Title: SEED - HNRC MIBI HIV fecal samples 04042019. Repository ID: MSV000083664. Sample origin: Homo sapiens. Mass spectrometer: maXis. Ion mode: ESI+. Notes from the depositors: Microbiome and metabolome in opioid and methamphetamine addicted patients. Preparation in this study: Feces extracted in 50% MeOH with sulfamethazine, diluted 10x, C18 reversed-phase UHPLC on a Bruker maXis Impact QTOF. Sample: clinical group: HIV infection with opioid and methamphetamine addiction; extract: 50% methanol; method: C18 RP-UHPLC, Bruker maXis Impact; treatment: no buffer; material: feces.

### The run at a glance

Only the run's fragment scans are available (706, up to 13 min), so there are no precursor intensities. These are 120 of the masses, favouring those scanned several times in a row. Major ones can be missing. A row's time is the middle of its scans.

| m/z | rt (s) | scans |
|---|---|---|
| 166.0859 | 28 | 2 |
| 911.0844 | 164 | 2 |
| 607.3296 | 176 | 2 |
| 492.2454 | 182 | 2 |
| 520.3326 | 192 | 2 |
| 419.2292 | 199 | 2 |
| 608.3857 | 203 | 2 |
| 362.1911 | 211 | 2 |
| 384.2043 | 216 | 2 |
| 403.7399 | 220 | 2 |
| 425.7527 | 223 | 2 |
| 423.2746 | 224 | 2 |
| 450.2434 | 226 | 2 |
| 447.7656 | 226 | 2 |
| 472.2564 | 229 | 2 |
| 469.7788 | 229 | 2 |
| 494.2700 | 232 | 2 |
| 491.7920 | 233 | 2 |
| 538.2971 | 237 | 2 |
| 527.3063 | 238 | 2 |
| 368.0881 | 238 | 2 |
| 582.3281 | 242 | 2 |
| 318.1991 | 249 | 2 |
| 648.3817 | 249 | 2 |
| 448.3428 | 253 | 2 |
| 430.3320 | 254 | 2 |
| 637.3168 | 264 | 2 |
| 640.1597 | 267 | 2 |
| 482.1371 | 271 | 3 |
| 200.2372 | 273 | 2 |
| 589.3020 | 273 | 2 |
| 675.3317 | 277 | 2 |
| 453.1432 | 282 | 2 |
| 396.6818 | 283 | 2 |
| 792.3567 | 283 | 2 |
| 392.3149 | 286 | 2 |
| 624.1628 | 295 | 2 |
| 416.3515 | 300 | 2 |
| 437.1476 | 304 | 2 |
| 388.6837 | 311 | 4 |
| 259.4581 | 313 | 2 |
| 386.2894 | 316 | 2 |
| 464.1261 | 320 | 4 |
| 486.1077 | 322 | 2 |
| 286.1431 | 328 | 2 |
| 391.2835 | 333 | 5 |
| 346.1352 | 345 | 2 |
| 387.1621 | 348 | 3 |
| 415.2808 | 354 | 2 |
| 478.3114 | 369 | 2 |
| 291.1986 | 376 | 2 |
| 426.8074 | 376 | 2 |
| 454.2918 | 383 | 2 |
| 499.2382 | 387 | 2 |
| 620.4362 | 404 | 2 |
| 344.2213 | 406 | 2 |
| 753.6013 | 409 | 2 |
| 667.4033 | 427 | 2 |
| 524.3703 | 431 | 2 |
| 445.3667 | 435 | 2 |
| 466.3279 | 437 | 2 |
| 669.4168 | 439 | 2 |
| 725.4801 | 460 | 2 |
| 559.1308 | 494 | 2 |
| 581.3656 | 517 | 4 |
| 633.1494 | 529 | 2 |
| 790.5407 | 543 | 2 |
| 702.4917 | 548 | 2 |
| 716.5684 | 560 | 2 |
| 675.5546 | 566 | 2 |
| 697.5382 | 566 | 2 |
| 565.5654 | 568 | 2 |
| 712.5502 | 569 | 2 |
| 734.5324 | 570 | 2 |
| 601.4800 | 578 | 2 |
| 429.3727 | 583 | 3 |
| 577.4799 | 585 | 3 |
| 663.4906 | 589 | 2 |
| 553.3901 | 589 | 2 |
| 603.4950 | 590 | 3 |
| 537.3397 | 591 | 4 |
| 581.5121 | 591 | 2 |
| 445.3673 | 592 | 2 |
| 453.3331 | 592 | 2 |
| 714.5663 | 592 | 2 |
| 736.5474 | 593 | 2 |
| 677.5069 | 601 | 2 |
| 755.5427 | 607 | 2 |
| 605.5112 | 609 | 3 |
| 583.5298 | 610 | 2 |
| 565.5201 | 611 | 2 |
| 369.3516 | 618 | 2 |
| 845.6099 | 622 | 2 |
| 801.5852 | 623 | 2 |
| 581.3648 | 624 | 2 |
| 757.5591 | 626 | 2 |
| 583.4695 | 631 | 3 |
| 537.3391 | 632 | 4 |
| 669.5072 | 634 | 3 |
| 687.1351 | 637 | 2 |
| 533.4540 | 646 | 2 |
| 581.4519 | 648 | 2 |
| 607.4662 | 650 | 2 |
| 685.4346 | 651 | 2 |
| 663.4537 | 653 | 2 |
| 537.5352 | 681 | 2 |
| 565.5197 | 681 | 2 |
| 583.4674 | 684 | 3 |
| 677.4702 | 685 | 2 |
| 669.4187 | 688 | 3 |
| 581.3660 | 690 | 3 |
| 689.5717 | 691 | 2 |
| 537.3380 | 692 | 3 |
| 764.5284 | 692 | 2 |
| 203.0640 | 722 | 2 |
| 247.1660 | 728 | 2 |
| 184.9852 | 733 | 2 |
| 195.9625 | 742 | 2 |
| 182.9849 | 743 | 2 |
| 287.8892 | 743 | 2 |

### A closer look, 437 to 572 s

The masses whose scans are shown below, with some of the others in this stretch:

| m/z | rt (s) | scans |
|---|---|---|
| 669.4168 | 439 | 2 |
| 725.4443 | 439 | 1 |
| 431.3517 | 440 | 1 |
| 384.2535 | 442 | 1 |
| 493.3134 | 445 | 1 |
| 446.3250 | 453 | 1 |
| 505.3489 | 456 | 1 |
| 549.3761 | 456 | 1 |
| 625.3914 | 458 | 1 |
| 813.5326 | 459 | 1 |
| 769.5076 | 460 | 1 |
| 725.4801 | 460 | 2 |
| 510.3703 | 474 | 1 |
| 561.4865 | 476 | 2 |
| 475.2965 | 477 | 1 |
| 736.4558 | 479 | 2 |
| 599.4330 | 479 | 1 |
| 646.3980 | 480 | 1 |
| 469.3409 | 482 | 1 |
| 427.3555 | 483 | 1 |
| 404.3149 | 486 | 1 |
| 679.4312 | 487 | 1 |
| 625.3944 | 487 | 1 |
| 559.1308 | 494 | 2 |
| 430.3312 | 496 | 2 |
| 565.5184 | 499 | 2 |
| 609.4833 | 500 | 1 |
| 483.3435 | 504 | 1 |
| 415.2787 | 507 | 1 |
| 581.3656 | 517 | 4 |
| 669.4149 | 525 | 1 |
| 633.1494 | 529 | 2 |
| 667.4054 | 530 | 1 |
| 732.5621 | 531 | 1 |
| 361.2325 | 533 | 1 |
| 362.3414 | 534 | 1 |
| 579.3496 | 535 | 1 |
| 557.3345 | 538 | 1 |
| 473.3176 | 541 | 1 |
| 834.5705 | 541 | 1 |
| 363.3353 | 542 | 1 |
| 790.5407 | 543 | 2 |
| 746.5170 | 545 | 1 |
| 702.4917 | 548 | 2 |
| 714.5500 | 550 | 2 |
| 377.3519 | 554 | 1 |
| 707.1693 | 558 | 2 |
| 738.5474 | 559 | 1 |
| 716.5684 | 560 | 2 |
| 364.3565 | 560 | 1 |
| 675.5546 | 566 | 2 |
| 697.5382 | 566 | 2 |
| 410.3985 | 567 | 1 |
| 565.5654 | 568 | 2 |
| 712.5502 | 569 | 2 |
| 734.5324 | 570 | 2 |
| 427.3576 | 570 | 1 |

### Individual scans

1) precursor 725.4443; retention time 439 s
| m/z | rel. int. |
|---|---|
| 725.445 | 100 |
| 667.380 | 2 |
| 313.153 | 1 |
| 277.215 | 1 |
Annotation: Best ion formula, uncertain: C43H67O5P2+. This scan alone may not settle the call.

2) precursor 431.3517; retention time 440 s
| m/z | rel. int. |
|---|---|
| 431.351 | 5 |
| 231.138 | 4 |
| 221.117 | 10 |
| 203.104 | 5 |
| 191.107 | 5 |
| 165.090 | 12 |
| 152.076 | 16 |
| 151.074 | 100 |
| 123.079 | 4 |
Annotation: Likely formula C28H46O3 ([M+H]+, ion C28H47O3+). (p = 0.84).
Ranked candidates for C28H46O3 [M+H]+: Cc1c(O)cc2c(c1C)OC(C)(C(=O)CCC(C)CCCC(C)CCCC(C)C)CC2 (in silico) (8%); Cc1c(O)cc2c(c1C)OC(C)(CCCC(C)CCCC(C)CCCC(C)C)CC2=O (4%); none of these (88%)
Peak formulas, by exact mass: 123.079: C8H11O+; 151.074: C9H11O2+; 165.090: C10H13O2+; 221.117: C13H17O3+; 431.351: C28H47O3+ (precursor)

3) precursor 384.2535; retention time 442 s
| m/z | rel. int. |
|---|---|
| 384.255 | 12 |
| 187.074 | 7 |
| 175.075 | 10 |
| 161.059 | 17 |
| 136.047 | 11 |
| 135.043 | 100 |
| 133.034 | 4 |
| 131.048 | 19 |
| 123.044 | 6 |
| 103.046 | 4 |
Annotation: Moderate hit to guineensine, CC(C)CNC(=O)C=CC=CCCCCCCC=Cc1ccc2c(c1)OCO2; C24H33NO3 as [M+H]+. The formula is firmer than the structure. Chain, branch and double-bond positions are not determined.
Peak formulas, by exact mass: 131.048: C9H7O+; 135.043: C8H7O2+; 161.059: C10H9O2+; 175.075: C11H11O2+; 187.074: C12H11O2+; 384.255: C24H34NO3+ (precursor)

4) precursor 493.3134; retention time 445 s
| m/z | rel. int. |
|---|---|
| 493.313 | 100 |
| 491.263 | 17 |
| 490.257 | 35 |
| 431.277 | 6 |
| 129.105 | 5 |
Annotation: Best ion formula, uncertain: C26H46NaO7+. This ion alone may not settle the call.

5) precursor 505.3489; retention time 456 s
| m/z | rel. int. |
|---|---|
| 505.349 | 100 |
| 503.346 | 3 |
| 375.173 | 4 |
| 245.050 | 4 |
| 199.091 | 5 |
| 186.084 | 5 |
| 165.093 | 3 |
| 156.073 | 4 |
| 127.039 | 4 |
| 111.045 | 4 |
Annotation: Best ion formula, uncertain: C28H50NaO6+. This scan alone may not settle the call.

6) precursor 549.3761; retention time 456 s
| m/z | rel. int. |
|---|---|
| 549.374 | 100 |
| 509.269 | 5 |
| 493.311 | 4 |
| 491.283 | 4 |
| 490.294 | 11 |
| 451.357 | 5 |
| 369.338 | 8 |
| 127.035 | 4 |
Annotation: Best ion formula, uncertain: C30H54NaO7+. This ion alone may not settle the call.

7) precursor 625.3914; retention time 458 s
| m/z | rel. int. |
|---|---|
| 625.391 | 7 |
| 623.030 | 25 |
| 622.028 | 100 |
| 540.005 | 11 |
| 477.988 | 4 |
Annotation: Best ion formula, uncertain: C34H57O10+. This spectrum alone may not be enough to confirm it. Much of the strong signal is not assigned to this ion.

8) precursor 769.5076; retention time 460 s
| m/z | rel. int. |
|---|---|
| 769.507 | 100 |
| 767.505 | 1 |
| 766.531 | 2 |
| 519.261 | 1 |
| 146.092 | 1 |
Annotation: Best ion formula, uncertain: C40H74NaO12+. This ion alone may not settle the call.

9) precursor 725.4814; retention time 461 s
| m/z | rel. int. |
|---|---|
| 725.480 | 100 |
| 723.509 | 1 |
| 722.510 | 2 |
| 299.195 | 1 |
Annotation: Best ion formula, uncertain: C38H70NaO11+. This ion alone may not settle the call.

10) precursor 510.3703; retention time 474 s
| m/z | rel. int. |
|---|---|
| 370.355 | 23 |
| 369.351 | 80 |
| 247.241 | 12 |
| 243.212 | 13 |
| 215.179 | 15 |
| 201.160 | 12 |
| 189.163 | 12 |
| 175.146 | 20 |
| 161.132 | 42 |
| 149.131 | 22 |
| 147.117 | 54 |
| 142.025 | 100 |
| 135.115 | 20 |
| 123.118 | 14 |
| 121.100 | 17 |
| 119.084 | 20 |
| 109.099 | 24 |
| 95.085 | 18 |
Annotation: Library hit: CC(C)CCCC(C)C1CCC2C3CC=C4CC(OP(=O)(O)OCCN)CCC4(C)C3CCC12C; C29H52NO4P; [M+H]+.
Peak formulas, by exact mass: 95.085: C7H11+; 119.084: C9H11+; 121.100: C9H13+; 135.115: C10H15+; 142.025: C2H9NO4P+; 147.117: C11H15+; 149.131: C11H17+; 161.132: C12H17+; 189.163: C14H21+; 215.179: C16H23+; 247.241: C18H31+; 369.351: C27H45+ (piece *C1CCC2(C)C(=CCC3C2CCC2(C)C(C(C)CCCC(C)C)CCC32)C1)

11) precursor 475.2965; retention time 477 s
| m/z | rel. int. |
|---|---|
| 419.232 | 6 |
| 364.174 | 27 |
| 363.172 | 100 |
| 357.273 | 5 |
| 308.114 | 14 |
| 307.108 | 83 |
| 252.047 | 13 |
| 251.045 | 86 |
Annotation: Likely formula C28H43O4P ([M+H]+, ion C28H44O4P+). (p = 0.90).
Peak formulas, by exact mass: 251.045: C12H12O4P+; 307.108: C16H20O4P+; 308.114: C16H21O4P+•; 363.172: C20H28O4P+; 419.232: C24H36O4P+

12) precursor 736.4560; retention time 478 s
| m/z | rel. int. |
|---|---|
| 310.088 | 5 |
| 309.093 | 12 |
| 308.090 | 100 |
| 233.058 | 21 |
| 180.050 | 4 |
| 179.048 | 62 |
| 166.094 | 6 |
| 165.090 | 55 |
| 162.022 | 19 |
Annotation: Composition C39H66N3O8S+; not identified further. (p = 0.96).
Peak formulas, by exact mass: 162.022: C5H8NO3S+; 165.090: C10H13O2+; 310.088: C18H16NO2S+

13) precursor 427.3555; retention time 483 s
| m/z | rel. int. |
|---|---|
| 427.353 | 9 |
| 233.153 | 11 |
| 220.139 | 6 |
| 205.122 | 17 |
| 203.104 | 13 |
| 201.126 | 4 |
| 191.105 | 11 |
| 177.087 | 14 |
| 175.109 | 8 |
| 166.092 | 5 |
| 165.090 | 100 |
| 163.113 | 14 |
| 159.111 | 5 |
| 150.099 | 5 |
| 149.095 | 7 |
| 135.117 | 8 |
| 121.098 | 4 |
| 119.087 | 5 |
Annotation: Composition C29H47O2+; not identified further. (p = 0.94). Likely class: Prenol lipids.
Ranked candidates for C29H46O2 [M+H]+: CC(C)=CCCC(C)=CCCC(C)CCCC1(C)CCc2c(C)c(O)c(C)c(C)c2O1 (48%); none of these (52%)
Peak formulas, by exact mass: 135.117: C10H15+; 149.095: C10H13O+; 165.090: C10H13O2+; 191.105: C12H15O2+; 201.126: C14H17O+; 205.122: C13H17O2+; 233.153: C15H21O2+; 427.353: C29H47O2+ (precursor)

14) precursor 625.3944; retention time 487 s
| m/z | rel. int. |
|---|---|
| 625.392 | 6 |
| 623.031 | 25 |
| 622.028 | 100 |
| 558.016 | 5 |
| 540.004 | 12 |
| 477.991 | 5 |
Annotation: Best ion formula, uncertain: C34H57O10+. This spectrum alone may not be enough to confirm it. Much of the strong signal is not assigned to this ion.

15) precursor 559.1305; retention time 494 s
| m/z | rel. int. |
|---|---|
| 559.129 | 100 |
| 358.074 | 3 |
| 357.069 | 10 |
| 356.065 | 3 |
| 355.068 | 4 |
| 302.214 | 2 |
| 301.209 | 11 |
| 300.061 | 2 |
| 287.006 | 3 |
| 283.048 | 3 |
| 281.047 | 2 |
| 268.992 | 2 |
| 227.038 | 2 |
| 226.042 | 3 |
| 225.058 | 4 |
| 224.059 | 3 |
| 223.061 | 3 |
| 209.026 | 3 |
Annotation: Reads as siloxane background ion. This scan alone may not settle the call. (p = 0.93)

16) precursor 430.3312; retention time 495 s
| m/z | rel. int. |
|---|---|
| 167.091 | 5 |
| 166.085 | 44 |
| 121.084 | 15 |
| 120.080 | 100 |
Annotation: Likely formula C27H43NO3 ([M+H]+, ion C27H44NO3+). (p = 1.00). Likely class: Carboxylic acids and derivatives.
Peak formulas, by exact mass: 120.080: C8H10N+; 166.085: C9H12NO2+

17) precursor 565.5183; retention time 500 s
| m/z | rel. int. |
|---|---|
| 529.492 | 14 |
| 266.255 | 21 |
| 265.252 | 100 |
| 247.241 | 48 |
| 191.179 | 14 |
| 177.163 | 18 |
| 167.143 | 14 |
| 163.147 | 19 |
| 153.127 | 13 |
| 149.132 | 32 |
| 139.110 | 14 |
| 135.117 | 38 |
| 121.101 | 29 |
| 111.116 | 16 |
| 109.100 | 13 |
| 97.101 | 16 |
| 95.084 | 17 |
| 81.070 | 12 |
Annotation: Composition C36H69O4+; not identified further. (p = 1.00).
Peak formulas, by exact mass: 81.070: C6H9+; 95.084: C7H11+; 97.101: C7H13+; 109.100: C8H13+; 111.116: C8H15+; 121.101: C9H13+; 135.117: C10H15+; 149.132: C11H17+; 153.127: C10H17O+; 163.147: C12H19+; 167.143: C11H19O+; 177.163: C13H21+; 191.179: C14H23+; 247.241: C18H31+; 265.252: C18H33O+

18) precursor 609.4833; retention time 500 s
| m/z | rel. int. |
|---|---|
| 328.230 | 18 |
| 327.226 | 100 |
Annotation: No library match. Formula candidates: C33H70O7P+, score 0.29.

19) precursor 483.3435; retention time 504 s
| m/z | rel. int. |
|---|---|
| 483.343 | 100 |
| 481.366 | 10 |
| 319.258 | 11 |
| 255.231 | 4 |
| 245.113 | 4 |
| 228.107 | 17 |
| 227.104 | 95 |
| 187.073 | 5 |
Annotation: Best ion formula, uncertain: C29H48NaO4+. This ion alone may not settle the call. (p = 0.66).
Peak formulas, by exact mass: 187.073: C10H12NaO2+; 227.104: C13H16NaO2+; 245.113: C13H18NaO3+; 255.231: C16H31O2+; 319.258: C19H36NaO2+; 483.343: C29H48NaO4+ (precursor)

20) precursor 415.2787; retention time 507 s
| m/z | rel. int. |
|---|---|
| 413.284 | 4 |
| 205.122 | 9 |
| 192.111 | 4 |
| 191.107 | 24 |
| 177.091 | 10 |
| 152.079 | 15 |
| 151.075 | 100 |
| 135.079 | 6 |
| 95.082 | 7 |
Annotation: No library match. Formula candidates: C21H39N2O6+, score 0.27; C24H40NaO4+, score 0.14.

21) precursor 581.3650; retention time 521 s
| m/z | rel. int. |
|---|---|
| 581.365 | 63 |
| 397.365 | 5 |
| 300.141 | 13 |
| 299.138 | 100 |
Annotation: Likely formula C30H54O9 ([M+Na]+, ion C30H54NaO9+). This ion alone may not settle the call. (p = 0.80).
Peak formulas, by exact mass: 397.365: C25H49O3+; 581.365: C30H54NaO9+ (precursor)

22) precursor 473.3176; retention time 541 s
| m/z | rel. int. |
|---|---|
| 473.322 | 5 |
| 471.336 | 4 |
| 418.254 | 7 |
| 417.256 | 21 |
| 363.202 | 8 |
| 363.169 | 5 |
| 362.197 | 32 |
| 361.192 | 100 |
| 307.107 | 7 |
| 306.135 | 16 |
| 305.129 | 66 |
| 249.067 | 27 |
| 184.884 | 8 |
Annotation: Likely formula C29H45O3P ([M+H]+, ion C29H46O3P+). (p = 0.94).
Ranked candidates for C29H45O3P [M+H]+: CC(C)(C)c1ccc(OP(C)(=O)Oc2ccc(C(C)(C)C)cc2C(C)(C)C)c(C(C)(C)C)c1 (25%); bis(2,4-ditert-butylphenyl) methyl phosphite, COP(Oc1ccc(C(C)(C)C)cc1C(C)(C)C)Oc1ccc(C(C)(C)C)cc1C(C)(C)C (14%); Cc1cc(C(C)(C)C)c(OP(O)Oc2ccc(C(C)(C)C)cc2C(C)(C)C)c(C(C)(C)C)c1 (11%); none of these (50%)
Peak formulas, by exact mass: 305.129: C17H22O3P+; 361.192: C21H30O3P+

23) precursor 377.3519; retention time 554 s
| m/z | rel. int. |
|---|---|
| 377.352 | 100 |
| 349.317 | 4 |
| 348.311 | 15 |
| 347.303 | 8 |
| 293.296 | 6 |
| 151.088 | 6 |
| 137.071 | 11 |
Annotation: Best ion formula, uncertain: C24H45N2O+. (p = 0.72).
Ranked candidates for C24H44N2O [M+H]+: 2,6-diamino-3-octadecylphenol, CCCCCCCCCCCCCCCCCCc1ccc(N)c(O)c1N (11%); 2-(ethylamino)-5-(hexadecylamino)phenol, CCCCCCCCCCCCCCCCNc1ccc(NCC)c(O)c1 (4%); none of these (85%)
Peak formulas, by exact mass: 137.071: C7H9N2O+; 347.303: C22H39N2O+; 348.311: C22H40N2O+•; 377.352: C24H45N2O+ (precursor)

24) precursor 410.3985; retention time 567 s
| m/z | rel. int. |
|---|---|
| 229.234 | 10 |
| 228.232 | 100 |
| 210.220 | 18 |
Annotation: Composition C26H52NO2+; not identified further. (p = 0.97). Likely class: Fatty Acyls.
Peak formulas, by exact mass: 210.220: C14H28N+; 228.232: C14H30NO+

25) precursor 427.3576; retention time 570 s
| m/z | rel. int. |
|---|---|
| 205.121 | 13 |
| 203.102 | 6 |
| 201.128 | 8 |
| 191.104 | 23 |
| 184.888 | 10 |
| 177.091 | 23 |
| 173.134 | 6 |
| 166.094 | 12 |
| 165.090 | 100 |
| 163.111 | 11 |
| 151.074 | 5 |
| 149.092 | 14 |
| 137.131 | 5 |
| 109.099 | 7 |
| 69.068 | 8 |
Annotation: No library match. Formula candidates: C29H47O2+, score 0.54. Assuming C29H47O2+: peaks explained: 205.121 C13H17O2+, 177.091 C11H13O2+, 165.090 C10H13O2+, 163.111 C11H15O+, 137.131 C10H17+.

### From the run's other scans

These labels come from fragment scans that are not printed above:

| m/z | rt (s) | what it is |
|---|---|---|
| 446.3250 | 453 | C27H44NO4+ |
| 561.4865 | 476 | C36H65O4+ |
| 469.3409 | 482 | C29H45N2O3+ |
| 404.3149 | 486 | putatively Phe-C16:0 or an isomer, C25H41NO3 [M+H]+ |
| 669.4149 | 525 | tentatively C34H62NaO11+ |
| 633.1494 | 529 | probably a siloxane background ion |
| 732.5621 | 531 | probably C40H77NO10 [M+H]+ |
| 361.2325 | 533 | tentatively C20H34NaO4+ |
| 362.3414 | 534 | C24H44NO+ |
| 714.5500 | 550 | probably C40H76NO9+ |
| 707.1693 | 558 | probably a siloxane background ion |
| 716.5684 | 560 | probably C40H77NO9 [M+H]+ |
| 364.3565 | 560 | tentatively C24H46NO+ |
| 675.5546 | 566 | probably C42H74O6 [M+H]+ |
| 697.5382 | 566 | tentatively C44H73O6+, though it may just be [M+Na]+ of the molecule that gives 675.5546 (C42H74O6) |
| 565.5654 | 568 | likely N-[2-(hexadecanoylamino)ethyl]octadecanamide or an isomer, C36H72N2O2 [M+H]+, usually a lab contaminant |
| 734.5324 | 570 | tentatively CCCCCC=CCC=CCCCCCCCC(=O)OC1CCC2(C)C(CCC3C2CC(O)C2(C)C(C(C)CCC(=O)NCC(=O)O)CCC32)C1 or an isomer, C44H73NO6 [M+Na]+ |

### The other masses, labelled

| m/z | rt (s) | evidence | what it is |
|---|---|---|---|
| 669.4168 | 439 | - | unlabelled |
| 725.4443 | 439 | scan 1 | tentatively C43H67O5P2+ |
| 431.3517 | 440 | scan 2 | probably C28H46O3 [M+H]+ |
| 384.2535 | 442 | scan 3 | tentatively guineensine or an isomer, C24H33NO3 [M+H]+ |
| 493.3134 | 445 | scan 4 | tentatively C26H46NaO7+ |
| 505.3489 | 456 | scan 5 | tentatively C28H50NaO6+ |
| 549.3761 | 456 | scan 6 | tentatively C30H54NaO7+ |
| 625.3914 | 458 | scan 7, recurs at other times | tentatively C34H57O10+ (the spectrum may be mixed) (perhaps background, or a peak's tail) |
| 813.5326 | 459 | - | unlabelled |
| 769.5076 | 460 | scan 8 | tentatively C40H74NaO12+ |
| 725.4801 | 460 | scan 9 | tentatively C38H70NaO11+ |
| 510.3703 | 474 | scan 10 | putatively CC(C)CCCC(C)C1CCC2C3CC=C4CC(OP(=O)(O)OCCN)CCC4(C)C3CCC12C, C29H52NO4P [M+H]+ |
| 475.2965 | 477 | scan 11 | probably C28H43O4P [M+H]+ |
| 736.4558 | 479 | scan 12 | C39H66N3O8S+ |
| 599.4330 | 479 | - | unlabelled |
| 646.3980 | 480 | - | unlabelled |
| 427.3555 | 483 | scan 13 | C29H47O2+ |
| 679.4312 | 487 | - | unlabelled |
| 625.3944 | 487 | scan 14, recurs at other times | tentatively C34H57O10+ (the spectrum may be mixed) (perhaps background, or a peak's tail) |
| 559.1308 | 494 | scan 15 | probably a siloxane background ion |
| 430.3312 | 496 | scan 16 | probably C27H43NO3 [M+H]+ |
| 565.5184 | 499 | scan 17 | C36H69O4+ |
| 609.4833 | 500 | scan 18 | unlabelled |
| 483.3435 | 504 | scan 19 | tentatively C29H48NaO4+ |
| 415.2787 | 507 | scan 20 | unlabelled |
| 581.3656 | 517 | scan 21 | probably C30H54O9 [M+Na]+ |
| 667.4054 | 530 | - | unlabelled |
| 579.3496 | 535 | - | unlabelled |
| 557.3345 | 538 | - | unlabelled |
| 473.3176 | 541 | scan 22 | probably C29H45O3P [M+H]+ |
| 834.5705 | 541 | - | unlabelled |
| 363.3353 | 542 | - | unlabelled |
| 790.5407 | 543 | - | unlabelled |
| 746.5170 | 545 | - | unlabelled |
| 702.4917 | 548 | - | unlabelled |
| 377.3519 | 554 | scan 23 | tentatively C24H45N2O+ |
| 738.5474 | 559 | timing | probably [M+Na]+ of the molecule that gives 716.5684 (C40H77NO9) |
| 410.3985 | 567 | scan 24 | C26H52NO2+ |
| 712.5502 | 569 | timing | probably [M+H]+ of the molecule that gives 734.5324 (C44H73NO6) |
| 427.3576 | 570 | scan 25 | unlabelled |

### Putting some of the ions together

- At 560 s, 2 masses probably come from one molecule, C40H77NO9: 716.5684 [M+H]+ and 738.5474 [M+Na]+.
- At 570 s, 2 masses probably come from one molecule, tentatively CCCCCC=CCC=CCCCCCCCC(=O)OC1CCC2(C)C(CCC3C2CC(O)C2(C)C(C(C)CCC(=O)NCC(=O)O)CCC32)C1 or an isomer (C44H73NO6): 734.5324 [M+Na]+ and 712.5502 [M+H]+.